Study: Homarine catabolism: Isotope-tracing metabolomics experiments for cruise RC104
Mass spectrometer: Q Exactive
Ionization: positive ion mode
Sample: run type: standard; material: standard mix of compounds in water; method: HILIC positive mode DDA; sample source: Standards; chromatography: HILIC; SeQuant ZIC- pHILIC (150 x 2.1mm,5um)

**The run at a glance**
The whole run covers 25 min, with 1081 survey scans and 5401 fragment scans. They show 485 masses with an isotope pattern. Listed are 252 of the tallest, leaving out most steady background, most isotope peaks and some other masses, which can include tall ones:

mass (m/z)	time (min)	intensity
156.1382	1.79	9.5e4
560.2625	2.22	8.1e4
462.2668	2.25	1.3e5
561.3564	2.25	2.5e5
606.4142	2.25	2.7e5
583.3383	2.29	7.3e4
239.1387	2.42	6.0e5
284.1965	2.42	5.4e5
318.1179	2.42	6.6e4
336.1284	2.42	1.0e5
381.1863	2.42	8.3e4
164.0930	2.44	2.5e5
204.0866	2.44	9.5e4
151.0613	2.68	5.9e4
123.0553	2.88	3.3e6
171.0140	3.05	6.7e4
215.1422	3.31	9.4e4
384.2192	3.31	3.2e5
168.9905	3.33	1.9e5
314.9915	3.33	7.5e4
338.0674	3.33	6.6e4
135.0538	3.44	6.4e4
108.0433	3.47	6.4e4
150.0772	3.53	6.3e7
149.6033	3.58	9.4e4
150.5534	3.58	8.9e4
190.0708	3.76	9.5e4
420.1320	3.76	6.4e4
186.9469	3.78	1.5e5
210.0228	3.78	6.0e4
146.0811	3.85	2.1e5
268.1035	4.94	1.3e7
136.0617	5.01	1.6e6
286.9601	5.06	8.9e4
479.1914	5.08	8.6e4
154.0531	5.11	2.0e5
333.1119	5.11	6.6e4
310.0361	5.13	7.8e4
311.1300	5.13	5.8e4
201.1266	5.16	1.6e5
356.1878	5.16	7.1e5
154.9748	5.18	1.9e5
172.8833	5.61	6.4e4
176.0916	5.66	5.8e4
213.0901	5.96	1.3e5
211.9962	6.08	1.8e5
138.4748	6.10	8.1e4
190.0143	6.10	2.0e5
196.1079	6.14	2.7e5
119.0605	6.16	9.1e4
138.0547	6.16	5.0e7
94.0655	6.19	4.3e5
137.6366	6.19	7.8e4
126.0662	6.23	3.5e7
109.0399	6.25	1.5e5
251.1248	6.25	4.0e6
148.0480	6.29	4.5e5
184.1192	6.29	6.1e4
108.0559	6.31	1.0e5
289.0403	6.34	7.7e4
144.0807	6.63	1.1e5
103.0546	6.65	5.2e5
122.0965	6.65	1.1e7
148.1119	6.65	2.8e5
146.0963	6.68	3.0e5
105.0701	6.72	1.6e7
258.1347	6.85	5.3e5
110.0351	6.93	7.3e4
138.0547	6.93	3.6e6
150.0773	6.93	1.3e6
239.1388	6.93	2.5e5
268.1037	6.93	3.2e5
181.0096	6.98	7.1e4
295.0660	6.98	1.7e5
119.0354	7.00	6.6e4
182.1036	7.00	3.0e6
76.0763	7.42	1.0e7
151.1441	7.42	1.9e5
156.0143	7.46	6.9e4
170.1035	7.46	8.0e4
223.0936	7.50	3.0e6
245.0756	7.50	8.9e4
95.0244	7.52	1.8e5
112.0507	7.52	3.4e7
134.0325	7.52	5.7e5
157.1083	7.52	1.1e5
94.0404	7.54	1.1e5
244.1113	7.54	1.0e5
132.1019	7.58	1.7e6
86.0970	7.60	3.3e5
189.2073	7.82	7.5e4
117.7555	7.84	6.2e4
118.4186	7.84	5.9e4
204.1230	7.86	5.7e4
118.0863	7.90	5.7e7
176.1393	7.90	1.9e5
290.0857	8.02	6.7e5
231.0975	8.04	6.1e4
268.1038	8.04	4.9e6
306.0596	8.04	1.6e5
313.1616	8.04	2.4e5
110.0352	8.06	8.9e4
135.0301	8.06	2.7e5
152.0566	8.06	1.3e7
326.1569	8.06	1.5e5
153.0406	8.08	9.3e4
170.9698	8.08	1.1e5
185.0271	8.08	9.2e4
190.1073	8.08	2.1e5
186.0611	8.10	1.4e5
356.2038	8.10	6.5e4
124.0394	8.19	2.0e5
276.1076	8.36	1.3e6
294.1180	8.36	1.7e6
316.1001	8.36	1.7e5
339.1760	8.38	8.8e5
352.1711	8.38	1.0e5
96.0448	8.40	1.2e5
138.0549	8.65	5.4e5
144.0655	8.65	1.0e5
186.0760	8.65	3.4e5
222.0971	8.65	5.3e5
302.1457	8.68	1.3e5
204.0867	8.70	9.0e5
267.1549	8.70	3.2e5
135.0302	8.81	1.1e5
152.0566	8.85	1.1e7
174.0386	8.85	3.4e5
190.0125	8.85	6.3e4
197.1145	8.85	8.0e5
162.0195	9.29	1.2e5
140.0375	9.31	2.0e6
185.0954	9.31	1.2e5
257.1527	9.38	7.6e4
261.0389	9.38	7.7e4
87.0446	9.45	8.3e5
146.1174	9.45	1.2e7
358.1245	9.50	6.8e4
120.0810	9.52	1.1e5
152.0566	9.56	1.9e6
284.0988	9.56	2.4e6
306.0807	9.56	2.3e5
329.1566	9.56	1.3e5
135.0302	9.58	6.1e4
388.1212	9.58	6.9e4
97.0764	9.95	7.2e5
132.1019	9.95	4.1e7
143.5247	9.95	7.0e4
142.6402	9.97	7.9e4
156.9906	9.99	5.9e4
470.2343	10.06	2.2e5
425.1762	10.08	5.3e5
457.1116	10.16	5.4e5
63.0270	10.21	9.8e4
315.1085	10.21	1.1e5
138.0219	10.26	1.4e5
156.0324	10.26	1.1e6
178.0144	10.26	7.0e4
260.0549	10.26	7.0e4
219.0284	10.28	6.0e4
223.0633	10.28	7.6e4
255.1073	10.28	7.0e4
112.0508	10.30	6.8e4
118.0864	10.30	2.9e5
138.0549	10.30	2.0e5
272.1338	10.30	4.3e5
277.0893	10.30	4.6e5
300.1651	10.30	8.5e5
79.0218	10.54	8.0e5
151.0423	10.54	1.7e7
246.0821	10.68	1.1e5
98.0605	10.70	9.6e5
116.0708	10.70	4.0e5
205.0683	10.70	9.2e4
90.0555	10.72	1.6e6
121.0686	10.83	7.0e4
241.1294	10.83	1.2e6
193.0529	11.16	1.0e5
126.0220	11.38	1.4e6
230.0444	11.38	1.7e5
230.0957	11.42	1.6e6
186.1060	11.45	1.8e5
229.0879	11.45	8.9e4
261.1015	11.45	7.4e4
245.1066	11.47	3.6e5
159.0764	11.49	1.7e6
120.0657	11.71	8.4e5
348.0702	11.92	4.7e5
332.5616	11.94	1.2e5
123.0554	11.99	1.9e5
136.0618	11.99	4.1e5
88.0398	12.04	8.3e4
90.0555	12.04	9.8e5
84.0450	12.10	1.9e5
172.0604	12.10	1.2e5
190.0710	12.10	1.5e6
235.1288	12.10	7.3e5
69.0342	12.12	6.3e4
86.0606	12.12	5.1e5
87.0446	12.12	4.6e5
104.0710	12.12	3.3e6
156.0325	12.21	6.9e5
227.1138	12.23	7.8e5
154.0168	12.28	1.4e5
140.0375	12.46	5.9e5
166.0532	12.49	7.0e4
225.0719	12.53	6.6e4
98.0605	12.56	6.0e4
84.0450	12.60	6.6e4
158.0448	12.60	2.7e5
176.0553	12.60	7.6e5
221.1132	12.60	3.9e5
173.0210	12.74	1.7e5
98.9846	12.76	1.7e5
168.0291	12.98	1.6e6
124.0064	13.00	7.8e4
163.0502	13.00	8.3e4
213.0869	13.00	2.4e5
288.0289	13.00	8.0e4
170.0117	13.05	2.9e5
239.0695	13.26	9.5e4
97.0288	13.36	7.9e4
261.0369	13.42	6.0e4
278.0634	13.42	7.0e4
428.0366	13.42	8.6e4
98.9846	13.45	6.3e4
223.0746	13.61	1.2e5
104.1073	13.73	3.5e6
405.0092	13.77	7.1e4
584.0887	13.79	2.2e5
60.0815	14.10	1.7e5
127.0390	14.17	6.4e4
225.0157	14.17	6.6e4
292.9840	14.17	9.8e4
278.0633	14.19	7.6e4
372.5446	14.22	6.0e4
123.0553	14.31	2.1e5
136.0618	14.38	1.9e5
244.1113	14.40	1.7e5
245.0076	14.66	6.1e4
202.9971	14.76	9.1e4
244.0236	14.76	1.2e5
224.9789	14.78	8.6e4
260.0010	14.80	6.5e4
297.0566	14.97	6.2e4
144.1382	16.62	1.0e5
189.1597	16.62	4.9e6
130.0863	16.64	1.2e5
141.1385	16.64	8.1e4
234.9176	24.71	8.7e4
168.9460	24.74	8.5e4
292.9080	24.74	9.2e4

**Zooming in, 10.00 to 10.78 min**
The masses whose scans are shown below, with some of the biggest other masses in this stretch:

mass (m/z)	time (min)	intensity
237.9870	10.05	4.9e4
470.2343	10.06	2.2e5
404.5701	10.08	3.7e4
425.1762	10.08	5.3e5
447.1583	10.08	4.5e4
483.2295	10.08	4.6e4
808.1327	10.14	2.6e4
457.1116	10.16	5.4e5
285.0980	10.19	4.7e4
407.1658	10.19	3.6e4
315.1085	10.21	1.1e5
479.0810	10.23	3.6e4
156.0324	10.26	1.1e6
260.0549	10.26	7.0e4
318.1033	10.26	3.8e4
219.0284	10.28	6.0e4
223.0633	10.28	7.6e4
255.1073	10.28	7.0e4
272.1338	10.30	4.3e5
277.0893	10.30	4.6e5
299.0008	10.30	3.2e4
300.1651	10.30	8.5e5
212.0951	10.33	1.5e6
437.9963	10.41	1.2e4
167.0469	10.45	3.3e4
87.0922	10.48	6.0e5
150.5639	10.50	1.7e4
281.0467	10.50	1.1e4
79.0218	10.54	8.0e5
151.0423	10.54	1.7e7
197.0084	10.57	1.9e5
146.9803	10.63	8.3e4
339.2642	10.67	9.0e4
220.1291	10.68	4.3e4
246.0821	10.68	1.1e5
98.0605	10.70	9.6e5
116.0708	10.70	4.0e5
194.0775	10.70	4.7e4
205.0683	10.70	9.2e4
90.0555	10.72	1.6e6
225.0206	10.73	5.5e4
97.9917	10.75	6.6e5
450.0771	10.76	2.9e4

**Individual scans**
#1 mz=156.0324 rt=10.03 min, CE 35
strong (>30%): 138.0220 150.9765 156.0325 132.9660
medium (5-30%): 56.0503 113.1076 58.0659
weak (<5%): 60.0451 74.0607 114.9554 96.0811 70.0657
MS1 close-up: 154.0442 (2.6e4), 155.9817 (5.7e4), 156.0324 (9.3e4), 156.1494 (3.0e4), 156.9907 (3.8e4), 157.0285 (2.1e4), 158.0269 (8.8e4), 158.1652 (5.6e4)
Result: C3H10NO4S+; most likely C3H9NO4S as [M+H]+. No structure assigned.

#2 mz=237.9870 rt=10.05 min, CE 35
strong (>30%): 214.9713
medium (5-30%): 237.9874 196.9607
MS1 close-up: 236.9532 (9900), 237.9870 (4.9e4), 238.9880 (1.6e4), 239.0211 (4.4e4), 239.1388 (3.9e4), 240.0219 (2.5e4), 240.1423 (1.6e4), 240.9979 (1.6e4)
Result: Likely inorganic or metal-containing ion. Confidence 0.65.

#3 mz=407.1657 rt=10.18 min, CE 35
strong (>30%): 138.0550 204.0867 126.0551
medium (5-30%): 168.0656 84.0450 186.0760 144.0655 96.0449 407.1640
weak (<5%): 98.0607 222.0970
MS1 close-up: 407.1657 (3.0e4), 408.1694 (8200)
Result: Composition C16H27N2O10+; not identified further. Confidence 1.00.
Fragment ions:
- m/z 84.0450 C4H6NO+
- m/z 96.0449 C5H6NO+
- m/z 98.0607 C5H8NO+
- m/z 126.0551 C6H8NO2+
- m/z 138.0550 C7H8NO2+
- m/z 144.0655 C6H10NO3+
- m/z 168.0656 C8H10NO3+
- m/z 186.0760 C8H12NO4+
- m/z 204.0867 C8H14NO5+
- m/z 222.0970 C8H16NO6+ (C8H11NO4 lost)
- m/z 407.1640 C16H27N2O10+ precursor

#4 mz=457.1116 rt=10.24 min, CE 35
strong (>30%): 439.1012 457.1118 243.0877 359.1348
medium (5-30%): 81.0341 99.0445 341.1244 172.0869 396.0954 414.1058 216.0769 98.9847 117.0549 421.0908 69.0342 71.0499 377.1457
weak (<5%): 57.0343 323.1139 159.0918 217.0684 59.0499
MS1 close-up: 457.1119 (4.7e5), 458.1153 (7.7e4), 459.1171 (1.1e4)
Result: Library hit: flavin mononucleotide; C17H21N4O9P; [M+H]+; Cc1cc2nc3c(=O)[nH]c(=O)nc-3n(CC(O)C(O)C(O)COP(=O)(O)O)c2cc1C.
Fragment ions:
- m/z 57.0343 C3H5O+
- m/z 59.0499 C3H7O+
- m/z 69.0342 C4H5O+
- m/z 71.0499 C4H7O+
- m/z 81.0341 C5H5O+
- m/z 98.9847 H4O4P+
- m/z 99.0445 C5H7O2+
- m/z 117.0549 C5H9O3+
- m/z 172.0869 C10H10N3+
- m/z 216.0769 C11H10N3O2+
- m/z 359.1348 C17H19N4O5+ (H3PO4 lost)
- m/z 377.1457 C17H21N4O6+ (HPO3 lost)
- m/z 396.0954 C16H19N3O7P+ (CH3NO2 lost)
- m/z 421.0908 C17H18N4O7P+ (2 H2O lost)
- m/z 439.1012 C17H20N4O8P+ (H2O lost)
- m/z 457.1118 C17H22N4O9P+ precursor

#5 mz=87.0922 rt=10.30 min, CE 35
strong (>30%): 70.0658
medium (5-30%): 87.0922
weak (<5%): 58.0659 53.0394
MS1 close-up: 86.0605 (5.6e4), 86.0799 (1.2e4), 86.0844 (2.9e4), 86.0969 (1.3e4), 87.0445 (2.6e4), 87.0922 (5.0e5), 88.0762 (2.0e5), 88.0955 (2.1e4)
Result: C4H11N2+; most likely C4H10N2 as [M+H]+. No structure assigned. Confidence 0.85.
Candidates for C4H10N2 [M+H]+, with the chance of each:
- 2-methylprop-1-ene-1,1-diamine, CC(C)=C(N)N, p=11%
- 1-imino-2-methylpropan-2-amine, CC(C)(N)C=N, p=4%
- but-3-ene-1,1-diamine, C=CCC(N)N, p=4%
- 2-(methylideneamino)propan-2-amine, C=NC(C)(C)N, p=4%
- pyrrolidin-3-amine, NC1CCNC1, p=3%
- something else, p=74%
Fragment ions:
- m/z 70.0658 C4H8N+ (NH3 lost)
- m/z 87.0922 C4H11N2+ precursor

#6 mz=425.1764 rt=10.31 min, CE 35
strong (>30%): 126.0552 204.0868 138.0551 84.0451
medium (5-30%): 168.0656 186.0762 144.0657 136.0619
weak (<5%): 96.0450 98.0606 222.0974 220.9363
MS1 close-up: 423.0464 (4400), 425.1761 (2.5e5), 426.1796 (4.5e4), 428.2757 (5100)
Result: [M+H]+ of C16H28N2O11; a weak lead is NAGOS-2, CC(=O)NC1C(O)OC(CO)C(OC2OC(CO)C(O)C(O)C2NC(C)=O)C1O or something close to it. Confidence 0.53. Likely class: Organooxygen compounds.
Candidates for C16H28N2O11 [M+H]+, with the chance of each:
- NAGOS-2, CC(=O)NC1C(O)OC(CO)C(OC2OC(CO)C(O)C(O)C2NC(C)=O)C1O, p=35%
- GlcpNAc-(1->3)-GalpNAc, CC(=O)NC1C(OC2C(O)C(CO)OC(O)C2NC(C)=O)OC(CO)C(O)C1O, p=20%
- CC(=O)NC1C(O)OC(COC2OC(CO)C(O)C(O)C2NC(C)=O)C(O)C1O, p=5%
- alpha-GalpNAc-(1->3)-GalfNAc, CC(=O)NC1C(OC2C(NC(C)=O)C(O)OC2C(O)CO)OC(CO)C(O)C1O, p=4%
- something else, p=36%
Fragment ions:
- m/z 84.0451 C4H6NO+
- m/z 126.0552 C6H8NO2+
- m/z 138.0551 C7H8NO2+
- m/z 144.0657 C6H10NO3+
- m/z 168.0656 C8H10NO3+
- m/z 186.0762 C8H12NO4+
- m/z 204.0868 C8H14NO5+

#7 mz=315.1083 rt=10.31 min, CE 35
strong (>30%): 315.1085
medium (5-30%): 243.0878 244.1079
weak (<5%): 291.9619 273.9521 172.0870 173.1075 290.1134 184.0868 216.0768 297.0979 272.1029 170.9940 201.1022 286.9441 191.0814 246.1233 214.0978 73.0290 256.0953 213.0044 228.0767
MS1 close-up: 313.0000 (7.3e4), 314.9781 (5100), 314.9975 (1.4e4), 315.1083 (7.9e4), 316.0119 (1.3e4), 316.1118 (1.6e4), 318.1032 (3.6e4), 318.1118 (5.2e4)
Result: [M+H]+ of C15H14N4O4; best candidate, uncertain: Cc1cc2nc3c(=O)[nH]c(=O)nc-3n(CCC(=O)O)c2cc1C. Confidence 0.55. Likely class: Pteridines and derivatives.
Candidates for C15H14N4O4 [M+H]+, with the chance of each:
- Cc1cc2nc3c(=O)[nH]c(=O)nc-3n(CCC(=O)O)c2cc1C, p=55%
- Cc1cc2nc3c(=O)[nH]c(=O)nc-3n(CC(O)C=O)c2cc1C, p=19%
- something else, p=26%
Fragment ions:
- m/z 73.0290 C3H5O2+
- m/z 172.0870 C10H10N3+ (C5H5NO4 lost)
- m/z 173.1075 C11H13N2+ (C4H2N2O4 lost)
- m/z 184.0868 C11H10N3+ (C4H5NO4 lost)
- m/z 191.0814 C10H11N2O2+ (C5H4N2O2 lost)
- m/z 201.1022 C12H13N2O+ (C3H2N2O3 lost)
- m/z 214.0978 C12H12N3O+ (C3H3NO3 lost)
- m/z 216.0768 C11H10N3O2+ (C4H5NO2 lost)
- m/z 228.0767 C12H10N3O2+ (C3H5NO2 lost)
- m/z 243.0878 C12H11N4O2+ (C3H4O2 lost)
- m/z 244.1079 C13H14N3O2+ (C2HNO2 lost)
- m/z 272.1029 C14H14N3O3+ (HNCO lost)
- m/z 315.1085 C15H15N4O4+ precursor

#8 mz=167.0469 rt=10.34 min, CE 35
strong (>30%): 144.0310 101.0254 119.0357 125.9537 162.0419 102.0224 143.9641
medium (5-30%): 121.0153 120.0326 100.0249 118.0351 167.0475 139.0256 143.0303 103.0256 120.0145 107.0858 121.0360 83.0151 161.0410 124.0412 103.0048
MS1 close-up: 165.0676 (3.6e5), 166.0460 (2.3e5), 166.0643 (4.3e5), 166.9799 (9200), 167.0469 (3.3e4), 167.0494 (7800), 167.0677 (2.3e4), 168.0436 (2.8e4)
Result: Ion formula probably C7H12KO2+. Another ion of the same compound would help confirm this. Some main peaks are unassigned, so the spectrum may be mixed. The spectrum may be mixed.

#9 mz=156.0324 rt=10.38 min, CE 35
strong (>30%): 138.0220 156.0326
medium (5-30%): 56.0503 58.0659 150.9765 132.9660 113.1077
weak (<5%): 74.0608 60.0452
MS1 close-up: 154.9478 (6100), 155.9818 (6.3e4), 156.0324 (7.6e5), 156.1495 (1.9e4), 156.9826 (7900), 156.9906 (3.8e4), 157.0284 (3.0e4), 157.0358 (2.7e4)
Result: C3H10NO4S+; most likely C3H9NO4S as [M+H]+. No structure assigned. Confidence 0.99.
Candidates for C3H9NO4S [M+H]+, with the chance of each:
- Cysteinolic acid, NC(CO)CS(=O)(=O)O, p=8%
- 3-amino-2-hydroxypropane-1-sulfonic acid, NCC(O)CS(=O)(=O)O, p=8%
- something else, p=84%
Fragment ions:
- m/z 56.0503 C3H6N+
- m/z 58.0659 C3H8N+ (H2O4S lost)
- m/z 74.0608 C3H8NO+ (H2O3S lost)
- m/z 138.0220 C3H8NO3S+ (H2O lost)
- m/z 156.0326 C3H10NO4S+ precursor

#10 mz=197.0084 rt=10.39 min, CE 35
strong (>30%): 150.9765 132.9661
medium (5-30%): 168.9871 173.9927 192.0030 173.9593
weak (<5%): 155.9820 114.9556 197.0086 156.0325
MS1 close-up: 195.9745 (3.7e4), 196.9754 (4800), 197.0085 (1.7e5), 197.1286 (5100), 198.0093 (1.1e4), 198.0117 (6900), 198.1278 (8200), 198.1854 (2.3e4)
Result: Likely inorganic or metal-containing ion. Confidence 0.80.

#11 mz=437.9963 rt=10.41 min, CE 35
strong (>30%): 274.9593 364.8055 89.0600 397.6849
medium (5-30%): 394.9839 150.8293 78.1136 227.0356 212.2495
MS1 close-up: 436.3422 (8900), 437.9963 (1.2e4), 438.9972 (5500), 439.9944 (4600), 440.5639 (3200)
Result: Likely inorganic or metal-containing ion. Confidence 0.65.

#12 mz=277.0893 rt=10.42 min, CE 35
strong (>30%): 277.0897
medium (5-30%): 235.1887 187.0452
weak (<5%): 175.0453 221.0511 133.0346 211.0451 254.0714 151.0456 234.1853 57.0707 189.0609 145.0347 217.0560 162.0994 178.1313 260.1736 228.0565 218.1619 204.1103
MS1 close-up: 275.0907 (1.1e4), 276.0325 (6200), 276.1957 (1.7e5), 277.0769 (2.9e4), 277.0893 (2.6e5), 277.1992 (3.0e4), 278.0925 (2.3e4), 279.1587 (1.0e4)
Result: Composition C9H18NaO8+; not identified further. Another ion of the same compound would help confirm this.

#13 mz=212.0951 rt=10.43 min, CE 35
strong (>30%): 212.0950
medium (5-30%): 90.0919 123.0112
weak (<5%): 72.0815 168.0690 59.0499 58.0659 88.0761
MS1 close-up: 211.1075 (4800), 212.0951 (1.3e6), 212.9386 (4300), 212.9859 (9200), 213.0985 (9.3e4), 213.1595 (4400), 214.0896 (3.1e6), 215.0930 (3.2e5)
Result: Composition C7H18NO4S+; not identified further. Confidence 1.00.
Fragment ions:
- m/z 58.0659 C3H8N+ (C4H10O4S lost)
- m/z 59.0499 C3H7O+ (C4H11NO3S lost)
- m/z 72.0815 C4H10N+ (C3H8O4S lost)
- m/z 88.0761 C4H10NO+ (C3H8O3S lost)
- m/z 90.0919 C4H12NO+ (C3H6O3S lost)
- m/z 123.0112 C3H7O3S+ (C4H11NO lost)
- m/z 168.0690 C5H14NO3S+ (C2H4O lost)
- m/z 212.0950 C7H18NO4S+ precursor

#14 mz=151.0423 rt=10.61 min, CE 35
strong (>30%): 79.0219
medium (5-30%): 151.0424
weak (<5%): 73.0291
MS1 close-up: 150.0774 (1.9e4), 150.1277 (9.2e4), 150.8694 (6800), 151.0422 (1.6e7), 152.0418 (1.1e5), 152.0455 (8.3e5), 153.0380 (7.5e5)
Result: Composition C5H11O3S+; not identified further. Confidence 0.99.
Candidates for C5H11O3S [M]+, with the chance of each:
- C[S+](C)(=O)CCC(=O)O, p=23%
- C[S+](C)OCCC(=O)O (in silico), p=5%
- something else, p=72%
Fragment ions:
- m/z 79.0219 C2H7OS+ (C3H4O2 lost)
- m/z 151.0424 C5H11O3S+ precursor

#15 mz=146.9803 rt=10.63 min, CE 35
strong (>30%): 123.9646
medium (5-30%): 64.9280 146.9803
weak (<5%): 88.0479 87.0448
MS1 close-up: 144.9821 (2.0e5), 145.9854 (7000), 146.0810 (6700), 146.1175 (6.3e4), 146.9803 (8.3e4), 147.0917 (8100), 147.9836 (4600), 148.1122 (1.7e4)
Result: Likely inorganic or metal-containing ion. Confidence 0.65.

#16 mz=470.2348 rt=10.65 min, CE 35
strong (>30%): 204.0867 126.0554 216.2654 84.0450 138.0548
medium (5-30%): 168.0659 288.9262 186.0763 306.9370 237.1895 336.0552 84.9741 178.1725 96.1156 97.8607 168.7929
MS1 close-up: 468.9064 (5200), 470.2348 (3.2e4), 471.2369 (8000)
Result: C18H36N3O11+; most likely C18H32N2O11 as [M+NH4]+. No structure assigned. Confidence 0.80.
Fragment ions:
- m/z 84.0450 C4H6NO+
- m/z 126.0554 C6H8NO2+
- m/z 138.0548 C7H8NO2+
- m/z 168.0659 C8H10NO3+
- m/z 186.0763 C8H12NO4+
- m/z 204.0867 C8H14NO5+

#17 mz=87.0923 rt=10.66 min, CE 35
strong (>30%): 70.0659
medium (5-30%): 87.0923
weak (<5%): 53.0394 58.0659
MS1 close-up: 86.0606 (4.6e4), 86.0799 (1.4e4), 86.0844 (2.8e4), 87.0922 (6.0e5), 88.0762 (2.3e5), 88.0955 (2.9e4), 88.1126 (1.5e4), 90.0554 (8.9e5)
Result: C4H11N2+; most likely C4H10N2 as [M+H]+. No structure assigned. Confidence 0.85.
Candidates for C4H10N2 [M+H]+, with the chance of each:
- 2-methylprop-1-ene-1,1-diamine, CC(C)=C(N)N, p=11%
- 1-imino-2-methylpropan-2-amine, CC(C)(N)C=N, p=4%
- but-3-ene-1,1-diamine, C=CCC(N)N, p=4%
- 2-(methylideneamino)propan-2-amine, C=NC(C)(C)N, p=4%
- pyrrolidin-3-amine, NC1CCNC1, p=3%
- something else, p=74%
Fragment ions:
- m/z 70.0659 C4H8N+ (NH3 lost)
- m/z 87.0923 C4H11N2+ precursor

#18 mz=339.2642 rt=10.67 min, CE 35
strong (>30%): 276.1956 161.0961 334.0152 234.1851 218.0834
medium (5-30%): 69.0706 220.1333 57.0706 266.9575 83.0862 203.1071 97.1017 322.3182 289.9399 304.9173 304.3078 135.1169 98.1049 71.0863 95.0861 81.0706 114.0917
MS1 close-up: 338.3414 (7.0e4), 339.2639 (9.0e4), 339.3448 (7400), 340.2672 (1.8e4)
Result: By mass alone: 161.0961 C11H13O+, 135.1169 C10H15+, 114.0917 C6H12NO+, 97.1017 C7H13+, 95.0861 C7H11+, 83.0862 C6H11+. No confident formula. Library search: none.

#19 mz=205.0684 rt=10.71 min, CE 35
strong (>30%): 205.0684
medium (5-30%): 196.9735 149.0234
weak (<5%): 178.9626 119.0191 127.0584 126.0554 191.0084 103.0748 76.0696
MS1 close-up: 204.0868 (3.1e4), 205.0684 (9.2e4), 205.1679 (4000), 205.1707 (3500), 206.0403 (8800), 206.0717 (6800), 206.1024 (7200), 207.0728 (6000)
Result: By mass alone: 126.0554 C6H8NO2+. No confident formula. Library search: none.

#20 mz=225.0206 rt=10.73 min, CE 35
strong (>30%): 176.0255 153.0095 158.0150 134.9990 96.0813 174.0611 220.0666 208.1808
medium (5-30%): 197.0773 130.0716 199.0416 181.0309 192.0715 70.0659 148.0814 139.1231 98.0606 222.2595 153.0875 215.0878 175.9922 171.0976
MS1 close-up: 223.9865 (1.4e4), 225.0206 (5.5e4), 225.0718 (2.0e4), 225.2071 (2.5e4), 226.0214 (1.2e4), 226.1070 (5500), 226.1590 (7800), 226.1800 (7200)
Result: Precursor loses CO2 to 181.0309. No confident formula. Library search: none.

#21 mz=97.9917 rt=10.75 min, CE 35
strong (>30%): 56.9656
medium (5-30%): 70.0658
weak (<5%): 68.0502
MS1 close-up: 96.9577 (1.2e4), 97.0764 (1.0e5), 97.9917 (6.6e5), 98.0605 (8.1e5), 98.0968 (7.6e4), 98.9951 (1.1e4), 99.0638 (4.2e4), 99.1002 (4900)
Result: Likely inorganic or metal-containing ion. Confidence 0.80. The spectrum may be mixed.

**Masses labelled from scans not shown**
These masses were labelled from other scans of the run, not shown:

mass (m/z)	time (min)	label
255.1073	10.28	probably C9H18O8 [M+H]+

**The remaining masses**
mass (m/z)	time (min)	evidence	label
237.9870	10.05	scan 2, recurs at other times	probably an inorganic or metal-containing ion (perhaps background, or a peak's tail)
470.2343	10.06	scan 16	probably C18H32N2O11 [M+NH4]+
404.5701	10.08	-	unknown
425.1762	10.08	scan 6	tentatively NAGOS-2 or an isomer, C16H28N2O11 [M+H]+
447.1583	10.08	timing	probably [M+Na]+ of the molecule that gives 425.1762 (tentatively NAGOS-2 or an isomer)
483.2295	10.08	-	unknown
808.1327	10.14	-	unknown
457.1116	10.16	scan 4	putatively flavin mononucleotide, C17H21N4O9P [M+H]+
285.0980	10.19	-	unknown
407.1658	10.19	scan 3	C16H27N2O10+
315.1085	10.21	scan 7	tentatively Cc1cc2nc3c(=O)[nH]c(=O)nc-3n(CCC(=O)O)c2cc1C, C15H14N4O4 [M+H]+
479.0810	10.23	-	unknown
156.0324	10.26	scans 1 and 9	probably C3H9NO4S [M+H]+
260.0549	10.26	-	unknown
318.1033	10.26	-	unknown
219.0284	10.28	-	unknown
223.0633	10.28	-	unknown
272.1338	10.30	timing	probably [M+NH4]+ of the molecule that gives 255.1073 (C9H18O8)
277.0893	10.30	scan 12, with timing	probably [M+Na]+ of the molecule that gives 255.1073 (C9H18O8)
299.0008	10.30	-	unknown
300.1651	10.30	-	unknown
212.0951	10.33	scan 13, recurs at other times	C7H18NO4S+ (perhaps background, or a peak's tail)
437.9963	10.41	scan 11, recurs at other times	probably an inorganic or metal-containing ion (perhaps background, or a peak's tail)
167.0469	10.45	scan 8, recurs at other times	tentatively C7H12KO2+ (the spectrum may be mixed) (perhaps background, or a peak's tail)
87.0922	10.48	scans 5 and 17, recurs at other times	probably C4H10N2 [M+H]+ (perhaps background, or a peak's tail)
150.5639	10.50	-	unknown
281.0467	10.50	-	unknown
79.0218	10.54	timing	probably an in-source fragment of the molecule that gives 151.0423 (C5H11O3S+)
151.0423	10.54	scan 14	C5H11O3S+
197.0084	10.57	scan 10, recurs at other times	probably an inorganic or metal-containing ion (perhaps background, or a peak's tail)
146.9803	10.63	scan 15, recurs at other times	probably an inorganic or metal-containing ion (perhaps background, or a peak's tail)
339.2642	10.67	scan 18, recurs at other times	unknown (perhaps background, or a peak's tail)
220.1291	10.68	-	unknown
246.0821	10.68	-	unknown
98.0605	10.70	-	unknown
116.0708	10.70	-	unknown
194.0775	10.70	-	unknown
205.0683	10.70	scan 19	unknown
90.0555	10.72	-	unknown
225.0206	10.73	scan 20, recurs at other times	unknown (perhaps background, or a peak's tail)
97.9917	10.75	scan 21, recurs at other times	probably an inorganic or metal-containing ion (perhaps background, or a peak's tail)
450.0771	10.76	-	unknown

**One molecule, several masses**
- At 10.08 min, 2 masses probably come from one molecule, tentatively NAGOS-2 or an isomer (C16H28N2O11): 425.1762 [M+H]+ and 447.1583 [M+Na]+.
- At 10.28 min, 3 masses probably come from one molecule, C9H18O8: 255.1073 [M+H]+, 277.0893 [M+Na]+ and 272.1338 [M+NH4]+.